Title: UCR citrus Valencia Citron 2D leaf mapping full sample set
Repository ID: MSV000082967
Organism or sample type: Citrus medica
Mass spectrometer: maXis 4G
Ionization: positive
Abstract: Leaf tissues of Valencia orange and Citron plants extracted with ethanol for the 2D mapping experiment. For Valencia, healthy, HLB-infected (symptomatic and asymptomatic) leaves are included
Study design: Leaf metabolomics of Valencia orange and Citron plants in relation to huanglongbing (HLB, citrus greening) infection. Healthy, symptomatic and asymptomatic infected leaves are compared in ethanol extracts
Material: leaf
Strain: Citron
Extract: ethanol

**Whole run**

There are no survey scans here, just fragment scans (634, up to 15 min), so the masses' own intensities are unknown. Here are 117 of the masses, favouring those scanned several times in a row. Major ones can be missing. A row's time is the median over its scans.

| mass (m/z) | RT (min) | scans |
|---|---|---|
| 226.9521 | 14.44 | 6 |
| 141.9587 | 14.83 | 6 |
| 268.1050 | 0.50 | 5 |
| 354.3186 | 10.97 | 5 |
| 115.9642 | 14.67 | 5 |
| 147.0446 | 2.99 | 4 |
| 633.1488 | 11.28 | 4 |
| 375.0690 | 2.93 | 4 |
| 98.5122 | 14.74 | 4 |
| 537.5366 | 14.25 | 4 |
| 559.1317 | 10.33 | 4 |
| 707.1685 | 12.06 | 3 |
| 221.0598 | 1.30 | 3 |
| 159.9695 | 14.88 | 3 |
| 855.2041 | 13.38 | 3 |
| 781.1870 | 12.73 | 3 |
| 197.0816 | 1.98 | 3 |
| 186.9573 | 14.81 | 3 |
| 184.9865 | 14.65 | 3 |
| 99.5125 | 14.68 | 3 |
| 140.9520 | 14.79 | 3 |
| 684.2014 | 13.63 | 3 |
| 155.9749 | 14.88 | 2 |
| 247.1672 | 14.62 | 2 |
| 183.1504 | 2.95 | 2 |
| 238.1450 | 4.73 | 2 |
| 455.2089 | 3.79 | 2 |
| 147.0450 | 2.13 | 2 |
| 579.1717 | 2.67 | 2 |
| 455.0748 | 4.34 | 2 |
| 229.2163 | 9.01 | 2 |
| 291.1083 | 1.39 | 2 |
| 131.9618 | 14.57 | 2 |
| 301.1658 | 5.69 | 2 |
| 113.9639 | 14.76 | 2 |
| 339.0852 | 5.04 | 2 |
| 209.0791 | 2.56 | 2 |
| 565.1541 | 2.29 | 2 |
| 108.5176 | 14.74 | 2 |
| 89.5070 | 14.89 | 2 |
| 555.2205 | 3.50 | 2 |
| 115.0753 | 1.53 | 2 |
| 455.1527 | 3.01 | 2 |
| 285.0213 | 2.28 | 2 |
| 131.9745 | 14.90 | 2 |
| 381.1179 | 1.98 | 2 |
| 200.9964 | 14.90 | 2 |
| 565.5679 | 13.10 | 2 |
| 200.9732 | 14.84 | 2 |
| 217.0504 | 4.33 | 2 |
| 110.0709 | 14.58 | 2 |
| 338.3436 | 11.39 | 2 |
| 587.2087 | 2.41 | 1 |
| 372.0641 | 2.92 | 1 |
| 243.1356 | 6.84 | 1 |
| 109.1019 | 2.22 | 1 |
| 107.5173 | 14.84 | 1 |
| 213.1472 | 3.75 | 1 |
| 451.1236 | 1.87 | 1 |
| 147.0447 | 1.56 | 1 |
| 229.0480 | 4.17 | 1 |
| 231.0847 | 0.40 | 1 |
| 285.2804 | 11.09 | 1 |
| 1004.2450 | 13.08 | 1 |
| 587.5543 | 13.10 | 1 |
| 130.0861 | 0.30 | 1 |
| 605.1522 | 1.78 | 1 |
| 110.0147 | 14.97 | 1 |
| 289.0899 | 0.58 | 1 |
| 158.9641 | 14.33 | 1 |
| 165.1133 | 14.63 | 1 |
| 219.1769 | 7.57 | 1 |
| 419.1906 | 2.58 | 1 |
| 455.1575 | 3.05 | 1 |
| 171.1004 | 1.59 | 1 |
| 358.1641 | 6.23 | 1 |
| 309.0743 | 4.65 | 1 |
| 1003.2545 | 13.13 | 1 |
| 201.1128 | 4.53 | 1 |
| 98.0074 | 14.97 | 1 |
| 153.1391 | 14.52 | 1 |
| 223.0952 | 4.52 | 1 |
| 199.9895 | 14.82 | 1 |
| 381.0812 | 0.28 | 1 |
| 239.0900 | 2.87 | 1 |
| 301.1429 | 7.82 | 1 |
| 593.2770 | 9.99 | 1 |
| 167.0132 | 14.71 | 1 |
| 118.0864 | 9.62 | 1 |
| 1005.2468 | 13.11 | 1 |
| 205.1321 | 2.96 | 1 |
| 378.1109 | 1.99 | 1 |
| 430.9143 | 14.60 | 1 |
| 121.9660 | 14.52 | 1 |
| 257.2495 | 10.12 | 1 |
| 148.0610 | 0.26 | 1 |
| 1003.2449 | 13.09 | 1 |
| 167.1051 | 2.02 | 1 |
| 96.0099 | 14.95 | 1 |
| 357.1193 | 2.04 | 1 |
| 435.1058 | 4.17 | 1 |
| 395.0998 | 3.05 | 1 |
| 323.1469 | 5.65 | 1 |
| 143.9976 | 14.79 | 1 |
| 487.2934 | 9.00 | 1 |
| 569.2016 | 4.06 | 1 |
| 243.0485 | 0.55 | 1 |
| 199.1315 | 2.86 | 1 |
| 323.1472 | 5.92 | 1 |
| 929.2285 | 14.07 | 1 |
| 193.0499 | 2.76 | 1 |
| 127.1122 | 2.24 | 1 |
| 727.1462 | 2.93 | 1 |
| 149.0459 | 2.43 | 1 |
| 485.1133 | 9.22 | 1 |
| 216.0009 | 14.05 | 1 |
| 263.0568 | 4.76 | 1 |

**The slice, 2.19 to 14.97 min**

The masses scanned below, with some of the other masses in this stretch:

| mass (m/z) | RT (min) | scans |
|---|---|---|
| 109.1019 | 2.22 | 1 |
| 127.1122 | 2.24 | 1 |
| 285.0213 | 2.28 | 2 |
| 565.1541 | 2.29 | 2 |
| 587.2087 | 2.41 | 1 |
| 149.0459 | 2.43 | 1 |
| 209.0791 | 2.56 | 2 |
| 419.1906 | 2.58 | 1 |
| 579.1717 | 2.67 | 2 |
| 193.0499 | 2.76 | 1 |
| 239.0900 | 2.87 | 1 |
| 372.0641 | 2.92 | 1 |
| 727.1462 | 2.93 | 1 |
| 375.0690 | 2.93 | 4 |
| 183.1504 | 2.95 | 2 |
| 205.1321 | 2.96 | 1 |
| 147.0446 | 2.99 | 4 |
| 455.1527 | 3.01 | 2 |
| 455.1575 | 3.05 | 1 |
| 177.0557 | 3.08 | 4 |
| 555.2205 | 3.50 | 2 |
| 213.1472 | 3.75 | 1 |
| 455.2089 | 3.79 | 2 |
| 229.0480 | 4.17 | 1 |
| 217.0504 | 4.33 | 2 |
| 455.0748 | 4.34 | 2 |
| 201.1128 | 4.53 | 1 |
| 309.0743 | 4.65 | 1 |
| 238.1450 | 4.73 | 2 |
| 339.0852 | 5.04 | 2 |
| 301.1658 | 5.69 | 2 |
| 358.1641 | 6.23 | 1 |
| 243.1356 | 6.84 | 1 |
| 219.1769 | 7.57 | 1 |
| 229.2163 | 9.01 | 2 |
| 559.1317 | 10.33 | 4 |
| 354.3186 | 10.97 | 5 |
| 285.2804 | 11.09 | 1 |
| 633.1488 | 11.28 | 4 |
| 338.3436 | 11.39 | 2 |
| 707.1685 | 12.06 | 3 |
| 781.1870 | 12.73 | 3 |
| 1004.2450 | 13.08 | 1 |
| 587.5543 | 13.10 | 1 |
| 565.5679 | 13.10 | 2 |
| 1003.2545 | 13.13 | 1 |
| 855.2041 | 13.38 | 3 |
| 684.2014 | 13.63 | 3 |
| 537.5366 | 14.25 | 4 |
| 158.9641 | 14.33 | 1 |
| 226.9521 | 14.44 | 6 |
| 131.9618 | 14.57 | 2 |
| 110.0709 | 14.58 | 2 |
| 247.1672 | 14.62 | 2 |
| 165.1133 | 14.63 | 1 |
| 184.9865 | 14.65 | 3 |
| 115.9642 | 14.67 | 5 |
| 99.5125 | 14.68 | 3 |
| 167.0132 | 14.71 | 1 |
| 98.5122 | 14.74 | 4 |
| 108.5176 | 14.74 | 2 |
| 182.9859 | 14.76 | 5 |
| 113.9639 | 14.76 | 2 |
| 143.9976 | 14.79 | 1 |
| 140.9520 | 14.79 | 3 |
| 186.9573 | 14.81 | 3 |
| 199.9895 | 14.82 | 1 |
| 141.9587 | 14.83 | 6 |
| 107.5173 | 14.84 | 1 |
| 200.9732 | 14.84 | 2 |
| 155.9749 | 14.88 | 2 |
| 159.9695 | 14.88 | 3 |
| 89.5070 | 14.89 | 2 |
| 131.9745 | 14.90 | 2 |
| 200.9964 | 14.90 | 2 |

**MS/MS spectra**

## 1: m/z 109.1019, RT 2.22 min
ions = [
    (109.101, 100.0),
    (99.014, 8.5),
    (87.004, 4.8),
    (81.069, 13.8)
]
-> Ion formula probably C8H13+. This scan alone may not settle the call.

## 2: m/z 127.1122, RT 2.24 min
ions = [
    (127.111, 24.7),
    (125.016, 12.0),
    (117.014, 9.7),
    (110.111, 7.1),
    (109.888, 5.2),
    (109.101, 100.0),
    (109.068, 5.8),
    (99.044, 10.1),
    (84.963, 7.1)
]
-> Precursor loses H2O to 109.101. The ion is C8H15O+. This scan alone may not settle the call.

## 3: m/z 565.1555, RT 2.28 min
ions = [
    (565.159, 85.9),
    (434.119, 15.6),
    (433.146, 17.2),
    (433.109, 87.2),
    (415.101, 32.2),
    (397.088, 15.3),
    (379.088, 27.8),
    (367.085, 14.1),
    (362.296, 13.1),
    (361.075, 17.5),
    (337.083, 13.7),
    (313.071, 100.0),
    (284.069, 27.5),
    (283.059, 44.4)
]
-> Tentatively Isovitexin 2''-O-arabinoside, O=c1cc(-c2ccc(O)cc2)oc2cc(O)c(C3OC(CO)C(O)C(O)C3OC3OCC(O)C(O)C3O)c(O)c12 or a related isomer (C26H28O14, [M+H]+).
Candidates for C26H28O14 [M+H]+, with the chance of each: Isovitexin 2''-O-arabinoside, O=c1cc(-c2ccc(O)cc2)oc2cc(O)c(C3OC(CO)C(O)C(O)C3OC3OCC(O)C(O)C3O)c(O)c12 0.06 | O=c1cc(-c2ccc(O)cc2)oc2c(C3OC(CO)C(O)C(O)C3OC3OC(CO)C(O)C3O)c(O)cc(O)c12 0.04 | not listed 0.90

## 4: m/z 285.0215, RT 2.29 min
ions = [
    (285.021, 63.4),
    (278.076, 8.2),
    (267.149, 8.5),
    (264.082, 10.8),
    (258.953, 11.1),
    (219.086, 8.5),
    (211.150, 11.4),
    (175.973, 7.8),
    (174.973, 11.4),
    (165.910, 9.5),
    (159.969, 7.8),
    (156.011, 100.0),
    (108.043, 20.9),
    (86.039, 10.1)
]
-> Tentatively Sulfaclozine, Nc1ccc(S(=O)(=O)Nc2cncc(Cl)n2)cc1 (C10H9ClN4O2S, [M+H]+). Class: Benzene and substituted derivatives.
Candidates for C10H9ClN4O2S [M+H]+, with the chance of each: Sulfaclozine, Nc1ccc(S(=O)(=O)Nc2cncc(Cl)n2)cc1 0.56 | Sulfachloropyridazine, Nc1ccc(S(=O)(=O)Nc2ccc(Cl)nn2)cc1 0.34 | not listed 0.10

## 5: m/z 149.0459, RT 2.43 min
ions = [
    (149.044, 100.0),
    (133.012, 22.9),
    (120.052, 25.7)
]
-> Ion formula probably C6H13S2+. This scan alone may not settle the call.

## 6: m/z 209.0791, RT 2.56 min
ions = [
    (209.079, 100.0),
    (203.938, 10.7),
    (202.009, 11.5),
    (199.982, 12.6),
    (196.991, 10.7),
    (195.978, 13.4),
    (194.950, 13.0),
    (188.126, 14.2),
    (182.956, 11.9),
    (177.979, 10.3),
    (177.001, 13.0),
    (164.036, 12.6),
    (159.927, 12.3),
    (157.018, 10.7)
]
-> Ion formula probably C9H14NaO4+. This ion alone may not settle the call. Much of the strong signal is not assigned to this ion.

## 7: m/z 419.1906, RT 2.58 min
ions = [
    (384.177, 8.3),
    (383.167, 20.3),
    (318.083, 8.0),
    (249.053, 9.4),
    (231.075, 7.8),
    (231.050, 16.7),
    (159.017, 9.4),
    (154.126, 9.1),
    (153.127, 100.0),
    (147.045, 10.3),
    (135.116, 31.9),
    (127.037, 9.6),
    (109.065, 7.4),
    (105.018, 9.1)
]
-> Precursor loses 2 H2O to 383.167. Ion formula probably C19H31O10+.
Candidates for C19H30O10 [M+H]+, with the chance of each: CC(C)C1=CC(OC2OC(COC(=O)CC(=O)O)C(O)C(O)C2O)C(C)(O)CC1 0.14 | CC(C)C1=C(OC2OC(COC(=O)CC(=O)O)C(O)C(O)C2O)CC(C)(O)CC1 0.06 | not listed 0.80

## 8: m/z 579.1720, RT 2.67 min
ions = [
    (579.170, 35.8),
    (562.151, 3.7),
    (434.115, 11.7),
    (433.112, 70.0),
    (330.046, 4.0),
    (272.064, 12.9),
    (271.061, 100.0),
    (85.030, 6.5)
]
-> Precursor loses C6H10O4 to 433.112. The ion is C27H31O14+. This scan alone may not settle the call.

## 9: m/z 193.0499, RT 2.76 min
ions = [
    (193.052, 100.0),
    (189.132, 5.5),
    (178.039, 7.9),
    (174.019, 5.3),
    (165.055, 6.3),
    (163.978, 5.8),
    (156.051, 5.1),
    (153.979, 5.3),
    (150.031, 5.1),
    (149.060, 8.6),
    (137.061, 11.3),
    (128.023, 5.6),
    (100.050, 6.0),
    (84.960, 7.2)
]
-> Precursor loses CO to 165.055, CO2 to 149.060.

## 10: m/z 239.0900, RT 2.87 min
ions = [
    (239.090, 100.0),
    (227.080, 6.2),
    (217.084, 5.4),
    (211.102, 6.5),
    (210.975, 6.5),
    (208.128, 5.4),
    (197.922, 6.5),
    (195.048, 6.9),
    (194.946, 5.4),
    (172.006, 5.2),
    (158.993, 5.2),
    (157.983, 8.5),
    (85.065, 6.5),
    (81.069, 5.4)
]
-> Ion formula probably C10H16NaO5+. This ion alone may not settle the call.

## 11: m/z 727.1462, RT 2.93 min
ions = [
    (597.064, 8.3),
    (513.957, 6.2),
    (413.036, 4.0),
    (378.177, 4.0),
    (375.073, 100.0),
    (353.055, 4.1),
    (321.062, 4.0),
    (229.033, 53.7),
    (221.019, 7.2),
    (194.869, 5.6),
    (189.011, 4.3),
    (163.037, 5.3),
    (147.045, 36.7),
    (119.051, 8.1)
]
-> Ion formula probably C32H32NaO18+.
Candidates for C16H16O9 [2M+Na]+, with the chance of each: COC(=O)CC(C(=O)O)C(OC(=O)C=Cc1ccc(O)cc1)C(=O)O 0.18 | COC(=O)C(CC(=O)O)C(OC(=O)C=Cc1ccc(O)cc1)C(=O)O (in silico) 0.07 | not listed 0.75

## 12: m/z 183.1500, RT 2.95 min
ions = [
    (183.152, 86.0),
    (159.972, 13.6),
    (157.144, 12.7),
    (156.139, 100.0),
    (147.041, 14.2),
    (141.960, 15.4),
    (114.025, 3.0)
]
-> Precursor loses HCN to 156.139. Tentative formulas, best first: C10H19N2O+, score 0.09.

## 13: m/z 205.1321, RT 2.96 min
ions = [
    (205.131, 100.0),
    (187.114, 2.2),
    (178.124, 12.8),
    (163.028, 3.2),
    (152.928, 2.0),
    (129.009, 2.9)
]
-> The ion is C10H18N2NaO+. This scan alone may not settle the call.

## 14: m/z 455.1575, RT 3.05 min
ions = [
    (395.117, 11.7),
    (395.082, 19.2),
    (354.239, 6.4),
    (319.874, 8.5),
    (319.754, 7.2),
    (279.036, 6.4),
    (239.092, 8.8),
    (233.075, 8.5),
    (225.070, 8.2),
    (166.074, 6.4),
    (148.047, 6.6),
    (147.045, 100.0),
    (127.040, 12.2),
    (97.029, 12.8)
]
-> The ion is C21H27O11+. This scan alone may not settle the call.

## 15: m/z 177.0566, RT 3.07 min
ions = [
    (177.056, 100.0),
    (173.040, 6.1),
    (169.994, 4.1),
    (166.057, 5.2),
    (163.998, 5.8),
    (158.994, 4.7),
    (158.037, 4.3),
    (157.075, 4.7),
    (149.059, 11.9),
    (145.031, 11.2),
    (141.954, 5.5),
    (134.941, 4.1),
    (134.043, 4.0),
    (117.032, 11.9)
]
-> Precursor loses CH4O to 145.031.

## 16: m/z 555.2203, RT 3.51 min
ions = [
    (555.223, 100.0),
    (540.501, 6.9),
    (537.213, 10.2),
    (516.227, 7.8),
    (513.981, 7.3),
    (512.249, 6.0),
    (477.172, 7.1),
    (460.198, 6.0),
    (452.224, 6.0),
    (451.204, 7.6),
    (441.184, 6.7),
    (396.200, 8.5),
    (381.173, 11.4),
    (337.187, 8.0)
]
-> Precursor loses C6H6 to 477.172. Ion formula probably C28H36NaO10+.

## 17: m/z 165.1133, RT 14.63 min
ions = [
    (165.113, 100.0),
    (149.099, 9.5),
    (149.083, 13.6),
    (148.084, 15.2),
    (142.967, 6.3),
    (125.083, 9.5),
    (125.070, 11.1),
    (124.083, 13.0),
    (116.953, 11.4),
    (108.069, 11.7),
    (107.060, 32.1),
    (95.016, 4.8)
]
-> Ion formula probably C8H13N4+.

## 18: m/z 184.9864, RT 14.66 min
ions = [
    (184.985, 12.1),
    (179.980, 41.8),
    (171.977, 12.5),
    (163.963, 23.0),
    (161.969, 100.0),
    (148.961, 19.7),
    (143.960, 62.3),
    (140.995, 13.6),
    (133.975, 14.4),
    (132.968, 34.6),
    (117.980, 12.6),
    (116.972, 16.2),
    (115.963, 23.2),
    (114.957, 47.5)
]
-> Likely inorganic or metal-containing ion.

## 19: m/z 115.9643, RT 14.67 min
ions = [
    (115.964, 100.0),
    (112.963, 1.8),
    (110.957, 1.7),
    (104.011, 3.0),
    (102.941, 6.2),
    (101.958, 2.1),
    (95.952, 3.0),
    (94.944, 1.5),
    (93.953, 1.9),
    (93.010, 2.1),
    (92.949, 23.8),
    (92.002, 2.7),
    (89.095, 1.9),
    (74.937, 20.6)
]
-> Likely inorganic or metal-containing ion.

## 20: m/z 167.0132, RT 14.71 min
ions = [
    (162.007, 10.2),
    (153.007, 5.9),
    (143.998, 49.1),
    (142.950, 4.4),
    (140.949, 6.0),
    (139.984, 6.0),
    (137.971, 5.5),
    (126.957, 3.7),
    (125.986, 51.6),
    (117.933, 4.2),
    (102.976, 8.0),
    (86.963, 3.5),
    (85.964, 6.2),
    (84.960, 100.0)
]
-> Probably not a sample metabolite as such: calcium adduct ion, CaC5H7N2O2+. This scan alone may not settle the call.

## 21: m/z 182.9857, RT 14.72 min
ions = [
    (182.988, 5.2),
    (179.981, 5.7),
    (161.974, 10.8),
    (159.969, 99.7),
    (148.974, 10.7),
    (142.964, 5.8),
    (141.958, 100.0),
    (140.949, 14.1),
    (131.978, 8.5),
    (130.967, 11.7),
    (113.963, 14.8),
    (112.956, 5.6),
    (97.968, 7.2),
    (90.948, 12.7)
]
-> Likely inorganic or metal-containing ion.

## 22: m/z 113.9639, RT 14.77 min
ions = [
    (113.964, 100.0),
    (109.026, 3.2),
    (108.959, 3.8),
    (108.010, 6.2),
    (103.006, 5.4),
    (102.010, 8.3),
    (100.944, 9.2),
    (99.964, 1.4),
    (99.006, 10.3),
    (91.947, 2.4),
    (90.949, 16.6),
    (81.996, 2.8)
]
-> Likely inorganic or metal-containing ion.

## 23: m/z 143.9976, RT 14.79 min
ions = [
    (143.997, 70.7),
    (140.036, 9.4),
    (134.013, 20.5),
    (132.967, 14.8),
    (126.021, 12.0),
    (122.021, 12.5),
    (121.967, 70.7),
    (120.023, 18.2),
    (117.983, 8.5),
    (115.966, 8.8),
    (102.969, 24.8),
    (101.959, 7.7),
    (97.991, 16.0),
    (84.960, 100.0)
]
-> Likely inorganic or metal-containing ion.

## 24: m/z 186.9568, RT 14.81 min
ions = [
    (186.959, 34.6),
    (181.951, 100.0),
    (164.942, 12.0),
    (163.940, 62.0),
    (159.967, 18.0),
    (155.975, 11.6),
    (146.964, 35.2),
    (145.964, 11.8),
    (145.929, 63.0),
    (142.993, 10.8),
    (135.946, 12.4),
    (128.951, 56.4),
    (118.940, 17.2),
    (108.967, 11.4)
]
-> Likely inorganic or metal-containing ion.

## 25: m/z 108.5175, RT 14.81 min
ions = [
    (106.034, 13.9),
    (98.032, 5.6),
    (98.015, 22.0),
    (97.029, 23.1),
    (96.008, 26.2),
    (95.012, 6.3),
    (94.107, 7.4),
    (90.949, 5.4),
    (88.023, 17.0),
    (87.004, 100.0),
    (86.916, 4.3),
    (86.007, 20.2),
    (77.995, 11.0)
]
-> Unknown.

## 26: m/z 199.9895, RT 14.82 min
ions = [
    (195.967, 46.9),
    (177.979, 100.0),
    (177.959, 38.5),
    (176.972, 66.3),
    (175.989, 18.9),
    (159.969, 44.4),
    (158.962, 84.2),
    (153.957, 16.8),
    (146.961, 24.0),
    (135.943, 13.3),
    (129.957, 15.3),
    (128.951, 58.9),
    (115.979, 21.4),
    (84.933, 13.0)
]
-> Likely inorganic or metal-containing ion.

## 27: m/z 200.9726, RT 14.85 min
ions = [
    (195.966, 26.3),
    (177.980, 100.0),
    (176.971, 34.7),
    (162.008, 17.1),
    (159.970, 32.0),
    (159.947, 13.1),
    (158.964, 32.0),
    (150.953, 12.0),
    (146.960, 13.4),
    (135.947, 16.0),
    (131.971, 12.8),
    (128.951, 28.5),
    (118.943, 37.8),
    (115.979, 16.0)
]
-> Ion formula probably C9H3ClNaO2+. This scan alone may not settle the call.

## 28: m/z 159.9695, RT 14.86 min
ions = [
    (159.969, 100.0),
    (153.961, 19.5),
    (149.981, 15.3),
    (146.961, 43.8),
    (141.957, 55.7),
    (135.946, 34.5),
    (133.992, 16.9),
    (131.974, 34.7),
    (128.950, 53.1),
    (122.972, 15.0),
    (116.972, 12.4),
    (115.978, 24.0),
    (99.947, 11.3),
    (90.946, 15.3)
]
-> Likely inorganic or metal-containing ion.

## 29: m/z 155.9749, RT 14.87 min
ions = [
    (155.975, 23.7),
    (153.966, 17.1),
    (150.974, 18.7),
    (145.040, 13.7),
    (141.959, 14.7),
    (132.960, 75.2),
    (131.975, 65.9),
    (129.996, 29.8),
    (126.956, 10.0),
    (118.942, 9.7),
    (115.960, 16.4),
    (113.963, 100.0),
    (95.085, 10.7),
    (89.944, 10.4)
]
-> Likely inorganic or metal-containing ion.

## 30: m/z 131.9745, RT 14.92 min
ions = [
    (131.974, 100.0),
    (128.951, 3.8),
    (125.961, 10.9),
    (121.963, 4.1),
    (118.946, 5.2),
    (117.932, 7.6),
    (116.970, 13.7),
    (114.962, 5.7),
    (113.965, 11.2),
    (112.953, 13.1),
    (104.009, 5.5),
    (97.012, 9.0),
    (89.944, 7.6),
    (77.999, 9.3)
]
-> Likely inorganic or metal-containing ion. This scan alone may not settle the call.

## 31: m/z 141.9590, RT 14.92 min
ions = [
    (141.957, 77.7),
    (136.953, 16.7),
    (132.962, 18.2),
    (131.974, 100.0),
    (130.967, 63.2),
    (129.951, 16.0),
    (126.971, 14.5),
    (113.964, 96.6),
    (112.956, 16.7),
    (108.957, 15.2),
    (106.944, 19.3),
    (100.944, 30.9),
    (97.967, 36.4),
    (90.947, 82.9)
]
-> Likely inorganic or metal-containing ion.

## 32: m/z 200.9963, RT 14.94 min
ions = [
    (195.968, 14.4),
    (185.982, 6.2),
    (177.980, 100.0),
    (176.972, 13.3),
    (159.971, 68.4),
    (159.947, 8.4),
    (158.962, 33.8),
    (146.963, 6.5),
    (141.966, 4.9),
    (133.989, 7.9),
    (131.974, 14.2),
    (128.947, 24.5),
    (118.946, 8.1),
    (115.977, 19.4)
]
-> Likely inorganic or metal-containing ion.

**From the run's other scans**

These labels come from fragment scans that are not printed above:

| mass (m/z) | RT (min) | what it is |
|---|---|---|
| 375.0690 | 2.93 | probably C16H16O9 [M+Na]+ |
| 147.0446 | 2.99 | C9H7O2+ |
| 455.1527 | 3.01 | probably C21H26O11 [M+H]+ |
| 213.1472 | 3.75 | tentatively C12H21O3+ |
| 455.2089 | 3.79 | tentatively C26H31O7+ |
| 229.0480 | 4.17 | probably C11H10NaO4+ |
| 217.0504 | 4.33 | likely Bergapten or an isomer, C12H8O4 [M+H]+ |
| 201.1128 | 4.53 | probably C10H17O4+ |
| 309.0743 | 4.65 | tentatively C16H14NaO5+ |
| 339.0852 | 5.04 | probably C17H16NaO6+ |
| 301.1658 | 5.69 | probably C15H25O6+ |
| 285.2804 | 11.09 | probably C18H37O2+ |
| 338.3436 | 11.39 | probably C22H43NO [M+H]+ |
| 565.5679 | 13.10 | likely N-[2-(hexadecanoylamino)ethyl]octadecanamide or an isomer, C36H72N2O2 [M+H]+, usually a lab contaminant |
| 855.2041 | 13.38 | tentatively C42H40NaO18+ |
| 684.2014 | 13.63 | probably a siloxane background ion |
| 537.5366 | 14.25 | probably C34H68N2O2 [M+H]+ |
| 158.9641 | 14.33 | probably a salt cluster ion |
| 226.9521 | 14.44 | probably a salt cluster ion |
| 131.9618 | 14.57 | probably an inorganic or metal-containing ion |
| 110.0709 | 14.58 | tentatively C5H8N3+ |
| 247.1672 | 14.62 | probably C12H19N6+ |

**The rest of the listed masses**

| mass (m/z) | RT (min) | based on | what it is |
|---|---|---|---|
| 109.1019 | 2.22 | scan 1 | tentatively C8H13+ |
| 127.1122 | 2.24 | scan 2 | probably C8H15O+ |
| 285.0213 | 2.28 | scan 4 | tentatively Sulfaclozine, C10H9ClN4O2S [M+H]+, often an added standard |
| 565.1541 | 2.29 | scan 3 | tentatively Isovitexin 2''-O-arabinoside or an isomer, C26H28O14 [M+H]+ |
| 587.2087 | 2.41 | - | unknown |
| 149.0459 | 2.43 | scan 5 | tentatively C6H13S2+ |
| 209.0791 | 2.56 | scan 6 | tentatively C9H14NaO4+ (the spectrum may be mixed) |
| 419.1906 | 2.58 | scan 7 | tentatively C19H31O10+ |
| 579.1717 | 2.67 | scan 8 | probably C27H31O14+ |
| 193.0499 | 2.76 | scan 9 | unknown |
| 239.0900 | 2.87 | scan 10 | tentatively C10H16NaO5+ |
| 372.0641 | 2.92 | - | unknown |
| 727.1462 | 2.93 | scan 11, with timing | probably [2M+Na]+ of the molecule that gives 375.0690 (C16H16O9) |
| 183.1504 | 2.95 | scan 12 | unknown |
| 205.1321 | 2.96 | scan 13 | probably C10H18N2NaO+ |
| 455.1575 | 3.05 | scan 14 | probably C21H27O11+ |
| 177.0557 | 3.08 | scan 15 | unknown |
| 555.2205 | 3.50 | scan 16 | tentatively C28H36NaO10+ |
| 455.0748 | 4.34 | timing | probably [2M+Na]+ of the molecule that gives 217.0504 (likely Bergapten or an isomer) |
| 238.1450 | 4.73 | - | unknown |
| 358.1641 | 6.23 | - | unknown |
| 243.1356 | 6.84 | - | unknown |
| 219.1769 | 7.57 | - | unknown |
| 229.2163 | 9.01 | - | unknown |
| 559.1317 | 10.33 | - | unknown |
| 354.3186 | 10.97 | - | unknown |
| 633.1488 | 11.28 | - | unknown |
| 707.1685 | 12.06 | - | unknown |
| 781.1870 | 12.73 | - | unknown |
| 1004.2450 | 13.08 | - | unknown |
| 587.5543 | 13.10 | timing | probably [M+Na]+ of the molecule that gives 565.5679 (likely N-[2-(hexadecanoylamino)ethyl]octadecanamide or an isomer), usually a lab contaminant |
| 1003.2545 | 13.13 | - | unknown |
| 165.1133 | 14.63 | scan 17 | tentatively C8H13N4+ |
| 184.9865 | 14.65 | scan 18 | probably an inorganic or metal-containing ion |
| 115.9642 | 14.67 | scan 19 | probably an inorganic or metal-containing ion |
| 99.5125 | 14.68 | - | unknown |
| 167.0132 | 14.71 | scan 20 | probably a calcium adduct ion |
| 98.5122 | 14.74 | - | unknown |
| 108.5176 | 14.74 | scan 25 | unknown |
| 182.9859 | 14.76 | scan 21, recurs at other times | probably an inorganic or metal-containing ion (perhaps background, or a peak's tail) |
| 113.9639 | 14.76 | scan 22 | probably an inorganic or metal-containing ion |
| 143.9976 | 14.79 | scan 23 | probably an inorganic or metal-containing ion |
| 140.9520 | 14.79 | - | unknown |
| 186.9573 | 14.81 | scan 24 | probably an inorganic or metal-containing ion |
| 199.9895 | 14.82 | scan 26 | probably an inorganic or metal-containing ion |
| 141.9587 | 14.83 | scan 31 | probably an inorganic or metal-containing ion |
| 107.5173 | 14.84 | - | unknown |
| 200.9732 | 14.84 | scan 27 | tentatively C9H3ClNaO2+ |
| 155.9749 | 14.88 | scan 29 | probably an inorganic or metal-containing ion |
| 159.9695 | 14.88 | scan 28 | probably an inorganic or metal-containing ion |
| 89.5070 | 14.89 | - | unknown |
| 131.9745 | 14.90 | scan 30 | probably an inorganic or metal-containing ion |
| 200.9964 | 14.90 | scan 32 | probably an inorganic or metal-containing ion |

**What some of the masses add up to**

- At 2.93 min, 2 masses probably come from one molecule, C16H16O9: 375.0690 [M+Na]+ and 727.1462 [2M+Na]+.
- At 4.33 min, 2 masses probably come from one molecule, likely Bergapten or an isomer (C12H8O4): 217.0504 [M+H]+ and 455.0748 [2M+Na]+.
- At 13.10 min, 2 masses probably come from one molecule, likely N-[2-(hexadecanoylamino)ethyl]octadecanamide or an isomer (C36H72N2O2), usually a lab contaminant: 565.5679 [M+H]+ and 587.5543 [M+Na]+.